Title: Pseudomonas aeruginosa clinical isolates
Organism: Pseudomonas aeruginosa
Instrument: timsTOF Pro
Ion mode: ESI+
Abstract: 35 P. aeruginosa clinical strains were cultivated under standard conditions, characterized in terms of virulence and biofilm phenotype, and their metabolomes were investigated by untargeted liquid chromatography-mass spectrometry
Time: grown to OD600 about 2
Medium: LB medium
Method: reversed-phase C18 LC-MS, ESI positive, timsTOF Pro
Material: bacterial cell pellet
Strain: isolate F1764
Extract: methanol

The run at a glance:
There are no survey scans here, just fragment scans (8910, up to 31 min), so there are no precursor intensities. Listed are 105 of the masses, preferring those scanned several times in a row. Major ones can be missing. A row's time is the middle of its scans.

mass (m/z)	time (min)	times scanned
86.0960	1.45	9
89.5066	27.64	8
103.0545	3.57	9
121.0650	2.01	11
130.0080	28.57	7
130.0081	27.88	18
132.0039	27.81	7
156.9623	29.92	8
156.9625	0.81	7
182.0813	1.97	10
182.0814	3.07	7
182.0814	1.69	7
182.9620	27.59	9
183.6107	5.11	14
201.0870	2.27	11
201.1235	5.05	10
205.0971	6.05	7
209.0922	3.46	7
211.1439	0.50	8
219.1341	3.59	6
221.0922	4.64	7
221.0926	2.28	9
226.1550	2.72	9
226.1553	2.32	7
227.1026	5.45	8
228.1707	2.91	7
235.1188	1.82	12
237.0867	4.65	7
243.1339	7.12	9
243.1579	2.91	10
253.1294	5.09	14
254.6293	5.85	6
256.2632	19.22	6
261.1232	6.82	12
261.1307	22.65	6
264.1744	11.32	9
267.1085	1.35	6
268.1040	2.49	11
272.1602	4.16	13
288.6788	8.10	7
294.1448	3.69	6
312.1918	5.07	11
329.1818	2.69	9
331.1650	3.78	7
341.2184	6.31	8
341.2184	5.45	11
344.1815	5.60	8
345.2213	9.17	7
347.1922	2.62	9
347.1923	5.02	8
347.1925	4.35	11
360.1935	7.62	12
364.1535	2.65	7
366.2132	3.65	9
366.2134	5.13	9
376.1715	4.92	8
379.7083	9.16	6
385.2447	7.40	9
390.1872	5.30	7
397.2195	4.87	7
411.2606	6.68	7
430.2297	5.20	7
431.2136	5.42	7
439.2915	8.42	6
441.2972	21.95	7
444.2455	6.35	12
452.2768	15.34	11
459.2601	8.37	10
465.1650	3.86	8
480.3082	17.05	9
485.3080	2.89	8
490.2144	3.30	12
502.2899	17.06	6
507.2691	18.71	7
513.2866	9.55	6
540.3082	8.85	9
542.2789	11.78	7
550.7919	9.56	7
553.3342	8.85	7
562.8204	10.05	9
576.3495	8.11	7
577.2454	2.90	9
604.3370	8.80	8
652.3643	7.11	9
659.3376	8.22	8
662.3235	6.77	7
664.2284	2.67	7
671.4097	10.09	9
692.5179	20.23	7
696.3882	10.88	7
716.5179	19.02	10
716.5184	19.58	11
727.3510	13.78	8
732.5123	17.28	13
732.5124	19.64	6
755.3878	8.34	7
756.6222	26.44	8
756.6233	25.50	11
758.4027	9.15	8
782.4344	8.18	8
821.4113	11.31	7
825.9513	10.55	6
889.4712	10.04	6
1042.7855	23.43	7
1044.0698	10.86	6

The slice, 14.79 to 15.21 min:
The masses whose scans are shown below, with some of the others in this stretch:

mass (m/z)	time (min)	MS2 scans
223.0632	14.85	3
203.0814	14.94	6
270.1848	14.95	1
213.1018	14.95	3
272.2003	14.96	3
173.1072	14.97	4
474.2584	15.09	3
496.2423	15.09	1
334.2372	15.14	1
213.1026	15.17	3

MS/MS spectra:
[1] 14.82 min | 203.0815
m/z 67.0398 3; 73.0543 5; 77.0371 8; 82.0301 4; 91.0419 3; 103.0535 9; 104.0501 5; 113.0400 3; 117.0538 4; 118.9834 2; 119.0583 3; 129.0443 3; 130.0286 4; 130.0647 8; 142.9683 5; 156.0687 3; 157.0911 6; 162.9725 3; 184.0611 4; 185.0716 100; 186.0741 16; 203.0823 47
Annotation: Likely Vasicinone, O=c1c2ccccc2nc2n1CCC2O (C11H10N2O2, [M+H]+). Class: Diazanaphthalenes. A better scan would help confirm this.
Annotated peaks: 103.0535 C8H7+; 104.0501 C7H6N+; 130.0647 C9H8N+; 185.0716 C11H9N2O+; 203.0823 precursor
Structure candidates for C11H10N2O2 [M+H]+, most likely first: Vasicinone, O=c1c2ccccc2nc2n1CCC2O, p=0.81; not listed, p=0.19

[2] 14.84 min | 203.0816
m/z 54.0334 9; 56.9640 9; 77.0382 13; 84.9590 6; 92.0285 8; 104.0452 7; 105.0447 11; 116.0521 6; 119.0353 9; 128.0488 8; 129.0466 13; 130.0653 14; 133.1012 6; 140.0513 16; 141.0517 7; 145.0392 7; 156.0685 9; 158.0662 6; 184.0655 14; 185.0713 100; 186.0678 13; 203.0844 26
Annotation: Tentatively Vasicinone, O=c1c2ccccc2nc2n1CCC2O (C11H10N2O2, [M+H]+). Class: Diazanaphthalenes.
Annotated peaks: 54.0334 C3H4N+; 77.0382 C6H5+; 105.0447 C6H5N2+; 128.0488 C9H6N+; 130.0653 C9H8N+; 145.0392 C8H5N2O+; 185.0713 C11H9N2O+
Structure candidates for C11H10N2O2 [M+H]+, most likely first: Vasicinone, O=c1c2ccccc2nc2n1CCC2O, p=0.61; not listed, p=0.39

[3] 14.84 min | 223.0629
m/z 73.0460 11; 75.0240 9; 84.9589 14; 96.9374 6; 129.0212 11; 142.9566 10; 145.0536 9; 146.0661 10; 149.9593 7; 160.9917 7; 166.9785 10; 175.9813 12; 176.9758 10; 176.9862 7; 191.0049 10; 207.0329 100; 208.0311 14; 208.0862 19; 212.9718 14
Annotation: Ion formula probably C9H19S3+. A better scan would help confirm this. Some main peaks are unassigned, so the spectrum may be mixed.

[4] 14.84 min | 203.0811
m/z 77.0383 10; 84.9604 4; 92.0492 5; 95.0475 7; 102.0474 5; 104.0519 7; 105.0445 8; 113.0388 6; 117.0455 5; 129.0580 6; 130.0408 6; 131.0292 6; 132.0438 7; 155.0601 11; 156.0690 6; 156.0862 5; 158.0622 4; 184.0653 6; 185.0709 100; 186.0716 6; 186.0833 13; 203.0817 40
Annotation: Tentatively Vasicinone, O=c1c2ccccc2nc2n1CCC2O (C11H10N2O2, [M+H]+). Class: Diazanaphthalenes.
Annotated peaks: 77.0383 C6H5+; 92.0492 C6H6N+; 105.0445 C6H5N2+; 113.0388 C9H5+; 117.0455 C7H5N2+; 132.0438 C8H6NO+; 155.0601 C10H7N2+; 185.0709 C11H9N2O+; 203.0817 precursor
Structure candidates for C11H10N2O2 [M+H]+, most likely first: Vasicinone, O=c1c2ccccc2nc2n1CCC2O, p=0.61; not listed, p=0.39

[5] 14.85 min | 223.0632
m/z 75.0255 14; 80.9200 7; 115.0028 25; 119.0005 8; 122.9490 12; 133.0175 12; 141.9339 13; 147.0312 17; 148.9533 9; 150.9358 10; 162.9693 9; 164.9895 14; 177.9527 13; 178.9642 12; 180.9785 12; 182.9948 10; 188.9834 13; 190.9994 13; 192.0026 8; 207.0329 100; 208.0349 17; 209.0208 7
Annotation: Ion formula probably C9H19S3+. A better scan would help confirm this. Some main peaks are unassigned, so the spectrum may be mixed.

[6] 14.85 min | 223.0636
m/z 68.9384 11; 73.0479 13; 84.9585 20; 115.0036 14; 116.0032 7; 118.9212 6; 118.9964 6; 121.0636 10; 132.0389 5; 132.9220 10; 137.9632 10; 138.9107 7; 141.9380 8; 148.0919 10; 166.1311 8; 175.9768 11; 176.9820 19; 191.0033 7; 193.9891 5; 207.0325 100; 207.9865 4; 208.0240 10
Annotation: Ion formula probably C9H19S3+. A better scan would help confirm this. Some main peaks are unassigned, so the spectrum may be mixed.

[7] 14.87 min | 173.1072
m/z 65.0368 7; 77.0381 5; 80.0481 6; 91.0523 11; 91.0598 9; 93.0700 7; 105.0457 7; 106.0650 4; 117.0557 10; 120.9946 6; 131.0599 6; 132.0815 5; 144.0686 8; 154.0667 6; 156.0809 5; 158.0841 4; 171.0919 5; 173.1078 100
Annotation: Ion formula probably C11H13N2+.

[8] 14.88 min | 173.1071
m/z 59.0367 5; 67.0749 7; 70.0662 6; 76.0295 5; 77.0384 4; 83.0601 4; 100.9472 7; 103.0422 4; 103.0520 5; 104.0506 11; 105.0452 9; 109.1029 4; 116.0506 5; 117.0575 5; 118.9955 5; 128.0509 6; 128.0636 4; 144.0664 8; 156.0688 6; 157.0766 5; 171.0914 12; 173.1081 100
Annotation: Composition C11H13N2+; not identified further.

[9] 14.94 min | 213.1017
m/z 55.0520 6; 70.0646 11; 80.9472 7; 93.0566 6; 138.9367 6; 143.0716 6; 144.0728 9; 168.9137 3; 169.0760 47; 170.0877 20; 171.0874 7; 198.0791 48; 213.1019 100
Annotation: Ion C13H13N2O+, likely [M+H]+ of C13H12N2O; structure open. A better scan would help confirm this.
Annotated peaks: 70.0646 C4H8N+; 93.0566 C6H7N+•; 169.0760 C11H9N2+; 198.0791 C12H10N2O+•; 213.1019 precursor
Structure candidates for C13H12N2O [M+H]+, most likely first: Harmine, COc1ccc2c(c1)[nH]c1c(C)nccc12, p=0.23; 6-Methoxyharman, COc1ccc2[nH]c3c(C)nccc3c2c1, p=0.10; 7-methoxy-1-methyl-2H-pyrido[3,4-b]indole, COc1ccc2c3cc[nH]c(C)c-3nc2c1, p=0.08; not listed, p=0.59

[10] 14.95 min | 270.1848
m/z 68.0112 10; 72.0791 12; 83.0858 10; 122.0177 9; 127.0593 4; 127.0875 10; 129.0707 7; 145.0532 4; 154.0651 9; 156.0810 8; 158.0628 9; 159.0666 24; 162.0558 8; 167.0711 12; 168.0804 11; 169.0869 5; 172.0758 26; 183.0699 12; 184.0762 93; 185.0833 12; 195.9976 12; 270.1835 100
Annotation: Candidate ion formulas, none certain: C18H24NO+, score 0.59. The first would be C18H23NO as [M+H]+. If C18H24NO+: fragment formulas: 184.0762 C12H10NO+, 172.0758 C11H10NO+, 168.0804 C12H10N+, 156.0810 C11H10N+, 154.0651 C11H8N+, 129.0707 C10H9+, 83.0858 C6H11+.

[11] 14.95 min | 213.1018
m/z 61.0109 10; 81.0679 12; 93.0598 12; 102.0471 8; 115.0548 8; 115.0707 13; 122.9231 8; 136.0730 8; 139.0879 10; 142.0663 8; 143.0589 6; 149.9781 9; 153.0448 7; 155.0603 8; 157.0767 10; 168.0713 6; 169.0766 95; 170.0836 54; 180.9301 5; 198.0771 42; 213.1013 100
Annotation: Tentatively Harmine, COc1ccc2c(c1)[nH]c1c(C)nccc12 or a related isomer (C13H12N2O, [M+H]+). A better scan would help confirm this.
Annotated peaks: 115.0548 C9H7+; 155.0603 C10H7N2+; 157.0767 C10H9N2+; 169.0766 C11H9N2+; 170.0836 C11H10N2+•; 213.1013 precursor
Structure candidates for C13H12N2O [M+H]+, most likely first: Harmine, COc1ccc2c(c1)[nH]c1c(C)nccc12, p=0.26; 6-Methoxyharman, COc1ccc2[nH]c3c(C)nccc3c2c1, p=0.18; not listed, p=0.56

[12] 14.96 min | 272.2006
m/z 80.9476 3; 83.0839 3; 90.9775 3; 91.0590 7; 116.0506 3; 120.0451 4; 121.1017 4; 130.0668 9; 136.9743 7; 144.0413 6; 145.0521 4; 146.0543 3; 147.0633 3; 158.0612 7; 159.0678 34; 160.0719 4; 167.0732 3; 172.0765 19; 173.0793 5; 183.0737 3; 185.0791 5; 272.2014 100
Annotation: Ion C18H26NO+, likely [M+H]+ of C18H25NO; structure open. A better scan would help confirm this.
Annotated peaks: 120.0451 C7H6NO+; 121.1017 C9H13+; 145.0521 C9H7NO+•; 159.0678 C10H9NO+•; 172.0765 C11H10NO+; 272.2014 precursor
Structure candidates for C18H25NO [M+H]+, most likely first: 2-Nonylquinolin-4(1h)-One, CCCCCCCCCc1cc(=O)c2ccccc2[nH]1, p=0.30; 3-methyl-2-octyl-1H-quinolin-4-one, CCCCCCCCc1[nH]c2ccccc2c(=O)c1C, p=0.03; not listed, p=0.67

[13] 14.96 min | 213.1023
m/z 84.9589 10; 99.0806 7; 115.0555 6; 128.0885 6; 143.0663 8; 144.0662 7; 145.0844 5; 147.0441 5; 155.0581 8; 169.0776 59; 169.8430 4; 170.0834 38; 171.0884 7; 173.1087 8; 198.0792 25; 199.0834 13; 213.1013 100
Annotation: Composition C13H13N2O+; not identified further. A better scan would help confirm this.

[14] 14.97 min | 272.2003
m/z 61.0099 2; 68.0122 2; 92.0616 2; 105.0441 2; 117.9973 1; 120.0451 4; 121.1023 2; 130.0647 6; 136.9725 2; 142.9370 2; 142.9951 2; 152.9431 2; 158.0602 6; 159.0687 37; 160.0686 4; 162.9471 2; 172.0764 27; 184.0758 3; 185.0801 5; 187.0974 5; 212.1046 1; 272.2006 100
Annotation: Likely 2-Nonylquinolin-4(1h)-One, CCCCCCCCCc1cc(=O)c2ccccc2[nH]1 (C18H25NO, [M+H]+). Class: Quinolines and derivatives.
Annotated peaks: 68.0122 C3H2NO+; 120.0451 C7H6NO+; 130.0647 C9H8N+; 158.0602 C10H8NO+; 159.0687 C10H9NO+•; 172.0764 C11H10NO+; 272.2006 precursor
Structure candidates for C18H25NO [M+H]+, most likely first: 2-Nonylquinolin-4(1h)-One, CCCCCCCCCc1cc(=O)c2ccccc2[nH]1, p=0.72; not listed, p=0.28

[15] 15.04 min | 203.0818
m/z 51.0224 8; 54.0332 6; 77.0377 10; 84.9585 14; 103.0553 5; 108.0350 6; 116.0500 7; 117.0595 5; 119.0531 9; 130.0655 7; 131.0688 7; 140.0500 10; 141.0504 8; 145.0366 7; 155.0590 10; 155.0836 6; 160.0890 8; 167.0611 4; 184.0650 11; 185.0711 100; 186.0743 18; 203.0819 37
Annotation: Likely Vasicinone, O=c1c2ccccc2nc2n1CCC2O (C11H10N2O2, [M+H]+). Class: Diazanaphthalenes.
Annotated peaks: 51.0224 C4H3+; 54.0332 C3H4N+; 77.0377 C6H5+ phenyl; 116.0500 C8H6N+; 130.0655 C9H8N+; 140.0500 C10H6N+; 167.0611 C11H7N2+; 185.0711 C11H9N2O+; 203.0819 precursor
Structure candidates for C11H10N2O2 [M+H]+, most likely first: Vasicinone, O=c1c2ccccc2nc2n1CCC2O, p=0.84; not listed, p=0.16

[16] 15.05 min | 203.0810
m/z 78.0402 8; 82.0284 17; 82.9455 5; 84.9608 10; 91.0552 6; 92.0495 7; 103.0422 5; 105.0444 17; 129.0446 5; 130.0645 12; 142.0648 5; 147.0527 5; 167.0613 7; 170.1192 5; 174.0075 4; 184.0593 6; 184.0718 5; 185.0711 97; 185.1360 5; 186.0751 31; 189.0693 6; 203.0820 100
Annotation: Tentatively Vasicinone, O=c1c2ccccc2nc2n1CCC2O (C11H10N2O2, [M+H]+). Class: Diazanaphthalenes.
Annotated peaks: 82.0284 C4H4NO+; 91.0552 C7H7+; 92.0495 C6H6N+; 105.0444 C6H5N2+; 129.0446 C8H5N2+; 130.0645 C9H8N+; 142.0648 C10H8N+; 167.0613 C11H7N2+; 185.0711 C11H9N2O+; 203.0820 precursor
Structure candidates for C11H10N2O2 [M+H]+, most likely first: Vasicinone, O=c1c2ccccc2nc2n1CCC2O, p=0.63; not listed, p=0.37

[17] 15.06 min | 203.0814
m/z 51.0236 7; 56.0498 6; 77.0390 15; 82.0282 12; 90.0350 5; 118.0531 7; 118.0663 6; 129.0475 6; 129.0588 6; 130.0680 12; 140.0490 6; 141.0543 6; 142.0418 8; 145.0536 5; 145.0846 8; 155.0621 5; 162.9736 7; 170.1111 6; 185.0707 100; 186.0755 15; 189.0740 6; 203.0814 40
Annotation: Tentatively Vasicinone, O=c1c2ccccc2nc2n1CCC2O (C11H10N2O2, [M+H]+). A better scan would help confirm this.
Annotated peaks: 51.0236 C4H3+; 56.0498 C3H6N+; 77.0390 C6H5+; 82.0282 C4H4NO+; 140.0490 C10H6N+; 185.0707 C11H9N2O+; 203.0814 precursor
Structure candidates for C11H10N2O2 [M+H]+, most likely first: Vasicinone, O=c1c2ccccc2nc2n1CCC2O, p=0.54; not listed, p=0.46

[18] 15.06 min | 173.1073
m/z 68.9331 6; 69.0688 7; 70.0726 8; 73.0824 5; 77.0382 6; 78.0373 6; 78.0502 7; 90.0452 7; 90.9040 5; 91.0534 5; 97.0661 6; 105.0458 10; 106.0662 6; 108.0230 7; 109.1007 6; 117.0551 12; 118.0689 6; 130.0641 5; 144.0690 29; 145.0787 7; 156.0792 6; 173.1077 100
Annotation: Composition C11H13N2+; not identified further.

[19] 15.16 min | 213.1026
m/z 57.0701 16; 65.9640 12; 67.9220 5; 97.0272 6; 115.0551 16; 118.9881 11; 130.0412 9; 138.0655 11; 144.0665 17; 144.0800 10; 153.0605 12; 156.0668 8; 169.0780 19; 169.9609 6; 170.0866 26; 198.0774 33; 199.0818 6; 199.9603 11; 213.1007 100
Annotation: Fragments with one fitting formula: 144.0800 C10H10N+, 115.0551 C9H7+, 57.0701 C4H9+.

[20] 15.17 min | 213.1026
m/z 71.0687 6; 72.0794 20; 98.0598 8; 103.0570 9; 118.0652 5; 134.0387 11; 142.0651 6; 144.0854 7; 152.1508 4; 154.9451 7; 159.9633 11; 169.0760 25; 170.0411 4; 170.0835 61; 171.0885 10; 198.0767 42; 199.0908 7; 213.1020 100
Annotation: Composition C13H13N2O+; not identified further. A better scan would help confirm this.

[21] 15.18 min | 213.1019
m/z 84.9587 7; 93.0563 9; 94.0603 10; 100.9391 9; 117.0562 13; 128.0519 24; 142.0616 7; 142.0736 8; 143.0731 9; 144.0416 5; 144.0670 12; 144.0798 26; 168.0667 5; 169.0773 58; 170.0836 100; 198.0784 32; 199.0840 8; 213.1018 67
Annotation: Composition C13H13N2O+; not identified further. A better scan would help confirm this.

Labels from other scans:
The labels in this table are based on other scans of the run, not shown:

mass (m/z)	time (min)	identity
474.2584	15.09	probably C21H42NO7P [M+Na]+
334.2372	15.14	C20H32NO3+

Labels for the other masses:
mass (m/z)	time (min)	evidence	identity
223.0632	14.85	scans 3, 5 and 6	tentatively C9H19S3+ (the spectrum may be mixed)
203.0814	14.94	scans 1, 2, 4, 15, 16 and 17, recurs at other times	likely Vasicinone, C11H10N2O2 [M+H]+ (perhaps background, or a peak's tail)
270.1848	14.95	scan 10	not assigned
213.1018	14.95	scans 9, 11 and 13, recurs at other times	tentatively Harmine or an isomer, C13H12N2O [M+H]+ (perhaps background, or a peak's tail)
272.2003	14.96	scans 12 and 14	likely 2-Nonylquinolin-4(1h)-One, C18H25NO [M+H]+
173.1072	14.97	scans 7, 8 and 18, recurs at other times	tentatively C11H13N2+ (perhaps background, or a peak's tail)
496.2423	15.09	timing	probably [M+2Na-H]+ of the molecule that gives 474.2584 (C21H42NO7P)
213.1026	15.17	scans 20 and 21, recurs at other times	probably C13H13N2O+ (perhaps background, or a peak's tail)

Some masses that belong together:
- At 15.09 min, 2 masses probably come from one molecule, C21H42NO7P: 474.2584 [M+Na]+ and 496.2423 [M+2Na-H]+.